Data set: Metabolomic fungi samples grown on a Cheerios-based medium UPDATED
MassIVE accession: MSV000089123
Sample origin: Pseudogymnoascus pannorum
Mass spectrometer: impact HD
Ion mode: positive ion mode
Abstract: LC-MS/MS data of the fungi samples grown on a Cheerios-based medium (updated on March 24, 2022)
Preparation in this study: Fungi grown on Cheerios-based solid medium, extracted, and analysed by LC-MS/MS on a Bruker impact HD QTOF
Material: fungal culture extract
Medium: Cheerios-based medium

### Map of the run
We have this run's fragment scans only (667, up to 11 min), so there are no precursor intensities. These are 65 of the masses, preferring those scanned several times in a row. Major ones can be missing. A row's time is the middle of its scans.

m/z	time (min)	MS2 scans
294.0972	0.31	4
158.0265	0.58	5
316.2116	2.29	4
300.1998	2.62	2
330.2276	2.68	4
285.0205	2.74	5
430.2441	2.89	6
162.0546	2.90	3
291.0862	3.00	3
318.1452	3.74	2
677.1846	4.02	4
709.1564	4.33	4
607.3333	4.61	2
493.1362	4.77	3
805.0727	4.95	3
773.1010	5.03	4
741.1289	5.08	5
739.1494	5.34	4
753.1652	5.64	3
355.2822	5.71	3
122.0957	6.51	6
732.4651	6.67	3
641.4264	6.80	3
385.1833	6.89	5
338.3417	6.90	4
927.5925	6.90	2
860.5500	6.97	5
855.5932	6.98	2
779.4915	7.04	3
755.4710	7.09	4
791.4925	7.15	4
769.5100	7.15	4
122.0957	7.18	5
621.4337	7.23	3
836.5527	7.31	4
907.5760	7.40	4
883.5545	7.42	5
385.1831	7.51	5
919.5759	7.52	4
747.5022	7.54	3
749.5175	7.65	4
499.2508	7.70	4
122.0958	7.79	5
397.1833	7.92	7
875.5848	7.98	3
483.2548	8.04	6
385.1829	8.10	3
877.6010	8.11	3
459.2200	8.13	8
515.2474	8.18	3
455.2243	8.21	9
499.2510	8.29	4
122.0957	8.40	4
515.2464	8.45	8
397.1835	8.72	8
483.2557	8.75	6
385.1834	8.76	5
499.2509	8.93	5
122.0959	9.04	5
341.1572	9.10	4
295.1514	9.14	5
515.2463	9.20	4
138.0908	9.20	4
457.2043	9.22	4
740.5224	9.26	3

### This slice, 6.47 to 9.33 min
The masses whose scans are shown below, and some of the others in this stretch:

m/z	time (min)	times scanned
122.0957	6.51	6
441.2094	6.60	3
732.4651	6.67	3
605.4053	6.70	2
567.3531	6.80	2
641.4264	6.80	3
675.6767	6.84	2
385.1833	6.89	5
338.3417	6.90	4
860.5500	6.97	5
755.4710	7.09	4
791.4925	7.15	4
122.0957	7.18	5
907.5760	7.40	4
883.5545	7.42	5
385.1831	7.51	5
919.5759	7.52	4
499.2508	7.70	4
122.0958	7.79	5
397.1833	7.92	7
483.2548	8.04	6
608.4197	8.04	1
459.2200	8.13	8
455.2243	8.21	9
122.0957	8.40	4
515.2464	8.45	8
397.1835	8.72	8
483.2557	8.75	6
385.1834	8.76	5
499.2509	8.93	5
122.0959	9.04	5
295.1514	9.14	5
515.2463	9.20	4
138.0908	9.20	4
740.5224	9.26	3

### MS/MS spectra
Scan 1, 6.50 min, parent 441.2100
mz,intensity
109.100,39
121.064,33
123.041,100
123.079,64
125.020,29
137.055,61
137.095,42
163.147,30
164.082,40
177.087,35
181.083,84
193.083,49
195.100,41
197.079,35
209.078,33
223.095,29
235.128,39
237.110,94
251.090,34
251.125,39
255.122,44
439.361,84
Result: C20H34NaO9+; most likely C20H34O9 as [M+Na]+. No structure assigned. A better scan would help confirm this.

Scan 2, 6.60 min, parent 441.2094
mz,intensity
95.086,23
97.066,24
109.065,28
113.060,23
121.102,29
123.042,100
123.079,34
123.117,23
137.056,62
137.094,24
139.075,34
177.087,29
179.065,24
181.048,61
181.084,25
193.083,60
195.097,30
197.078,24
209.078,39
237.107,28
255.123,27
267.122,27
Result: Peaks explained: 209.078 C9H14NaO4+, 193.083 C9H14NaO3+, 181.048 C9H9O4+, 137.056 C6H10NaO2+. Tentative composition C20H34NaO9+.

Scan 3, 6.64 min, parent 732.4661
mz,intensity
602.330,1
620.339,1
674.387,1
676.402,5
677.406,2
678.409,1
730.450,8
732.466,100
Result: Tentative formulas, best first: C39H67NNaO10+ 0.53. The first would be C39H67NO10 as [M+Na]+. Under C39H67NNaO10+: fragment formulas: 676.402 C35H59NNaO10+, 602.330 C31H49NNaO9+. Precursor loses C4H8 to 676.402.

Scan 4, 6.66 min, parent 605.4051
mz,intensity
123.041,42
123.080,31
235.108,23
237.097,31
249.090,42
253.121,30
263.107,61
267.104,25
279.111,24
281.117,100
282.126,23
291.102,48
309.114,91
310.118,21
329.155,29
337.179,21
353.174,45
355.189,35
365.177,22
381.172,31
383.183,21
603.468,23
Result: No confident match or formula.

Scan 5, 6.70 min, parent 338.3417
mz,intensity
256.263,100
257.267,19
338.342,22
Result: Likely N-cyclohexylhexadecanamide, CCCCCCCCCCCCCCCC(=O)NC1CCCCC1 or a close isomer (C22H43NO, [M+H]+).

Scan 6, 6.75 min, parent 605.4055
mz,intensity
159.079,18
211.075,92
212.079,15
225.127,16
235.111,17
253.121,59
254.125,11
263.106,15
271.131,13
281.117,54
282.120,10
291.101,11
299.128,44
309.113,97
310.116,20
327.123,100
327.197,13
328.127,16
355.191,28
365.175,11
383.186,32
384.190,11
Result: Tentative composition C35H57O8+. Another ion of the same compound would help confirm this.

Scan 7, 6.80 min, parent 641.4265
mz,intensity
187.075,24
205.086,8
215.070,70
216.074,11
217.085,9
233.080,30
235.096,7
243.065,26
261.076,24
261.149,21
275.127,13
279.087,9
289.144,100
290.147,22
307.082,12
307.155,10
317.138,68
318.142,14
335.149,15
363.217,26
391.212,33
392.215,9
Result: Tentative composition C35H61O10+. Another ion of the same compound would help confirm this.

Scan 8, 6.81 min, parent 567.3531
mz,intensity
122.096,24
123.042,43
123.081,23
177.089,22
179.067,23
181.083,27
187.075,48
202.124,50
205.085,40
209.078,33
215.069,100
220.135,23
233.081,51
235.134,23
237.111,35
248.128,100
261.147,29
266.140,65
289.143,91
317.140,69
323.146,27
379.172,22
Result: Low-mass fragments fit 122.096 C8H12N+.

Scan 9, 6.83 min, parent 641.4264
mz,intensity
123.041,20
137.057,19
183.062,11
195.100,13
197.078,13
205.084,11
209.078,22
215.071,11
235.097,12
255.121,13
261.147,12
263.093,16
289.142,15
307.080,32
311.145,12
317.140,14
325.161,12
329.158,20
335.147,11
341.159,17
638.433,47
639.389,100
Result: Tentative composition C35H61O10+. Another ion of the same compound would help confirm this.

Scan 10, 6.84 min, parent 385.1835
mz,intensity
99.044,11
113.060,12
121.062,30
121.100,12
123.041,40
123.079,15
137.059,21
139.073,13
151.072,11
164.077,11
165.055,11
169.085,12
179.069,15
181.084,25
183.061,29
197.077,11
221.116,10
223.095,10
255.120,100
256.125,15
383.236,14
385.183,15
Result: Low-mass fragments fit 169.085 C9H13O3+, 113.060 C6H9O2+, 99.044 C5H7O2+.

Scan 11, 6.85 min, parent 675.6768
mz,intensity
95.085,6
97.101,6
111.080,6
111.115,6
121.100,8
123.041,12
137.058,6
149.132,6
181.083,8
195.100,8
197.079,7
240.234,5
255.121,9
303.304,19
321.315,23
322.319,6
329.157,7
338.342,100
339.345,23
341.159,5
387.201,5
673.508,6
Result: Appears at about the same time as scan 5, and the two masses fit one molecule, C22H43NO, as [M+H]+ there and [2M+H]+ here. That would make the ion C44H87N2O2+.

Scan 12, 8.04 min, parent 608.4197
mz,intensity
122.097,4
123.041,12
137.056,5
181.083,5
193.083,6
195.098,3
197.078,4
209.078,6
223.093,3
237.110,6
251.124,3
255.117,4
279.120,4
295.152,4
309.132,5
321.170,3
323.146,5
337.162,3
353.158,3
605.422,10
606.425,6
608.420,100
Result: Unknown.

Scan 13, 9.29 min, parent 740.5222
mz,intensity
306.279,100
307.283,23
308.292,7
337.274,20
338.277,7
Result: Composition C41H75NO8P+; not identified further.

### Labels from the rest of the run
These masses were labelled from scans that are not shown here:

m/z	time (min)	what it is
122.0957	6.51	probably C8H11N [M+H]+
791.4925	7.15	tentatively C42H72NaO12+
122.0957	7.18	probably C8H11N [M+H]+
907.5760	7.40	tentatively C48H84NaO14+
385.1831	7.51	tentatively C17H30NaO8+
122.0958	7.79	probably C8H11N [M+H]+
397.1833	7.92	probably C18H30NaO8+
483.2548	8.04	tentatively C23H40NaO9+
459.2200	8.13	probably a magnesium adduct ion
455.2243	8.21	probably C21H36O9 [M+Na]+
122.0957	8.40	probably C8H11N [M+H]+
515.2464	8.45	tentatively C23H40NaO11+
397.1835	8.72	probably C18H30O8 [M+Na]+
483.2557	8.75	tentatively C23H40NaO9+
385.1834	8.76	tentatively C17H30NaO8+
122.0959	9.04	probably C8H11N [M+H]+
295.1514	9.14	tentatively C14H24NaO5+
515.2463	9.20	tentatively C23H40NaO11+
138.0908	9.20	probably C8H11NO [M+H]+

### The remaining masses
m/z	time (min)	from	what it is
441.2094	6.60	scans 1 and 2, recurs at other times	probably C20H34O9 [M+Na]+ (perhaps background, or a peak's tail)
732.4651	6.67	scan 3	no label
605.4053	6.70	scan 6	tentatively C35H57O8+
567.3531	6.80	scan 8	no label
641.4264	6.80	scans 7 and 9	tentatively C35H61O10+
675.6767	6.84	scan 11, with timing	probably [2M+H]+ of the molecule that gives 338.3417 (likely N-cyclohexylhexadecanamide or an isomer), usually a lab contaminant
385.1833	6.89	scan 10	no label
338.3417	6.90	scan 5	likely N-cyclohexylhexadecanamide or an isomer, C22H43NO [M+H]+, usually a lab contaminant
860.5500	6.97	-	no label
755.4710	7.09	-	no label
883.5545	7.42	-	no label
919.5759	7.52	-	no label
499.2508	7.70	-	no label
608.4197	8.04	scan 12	no label
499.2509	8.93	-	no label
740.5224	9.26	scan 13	probably C41H75NO8P+

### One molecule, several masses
- At 6.90 min, 2 masses probably come from one molecule, likely N-cyclohexylhexadecanamide or an isomer (C22H43NO), usually a lab contaminant: 338.3417 [M+H]+ and 675.6767 [2M+H]+.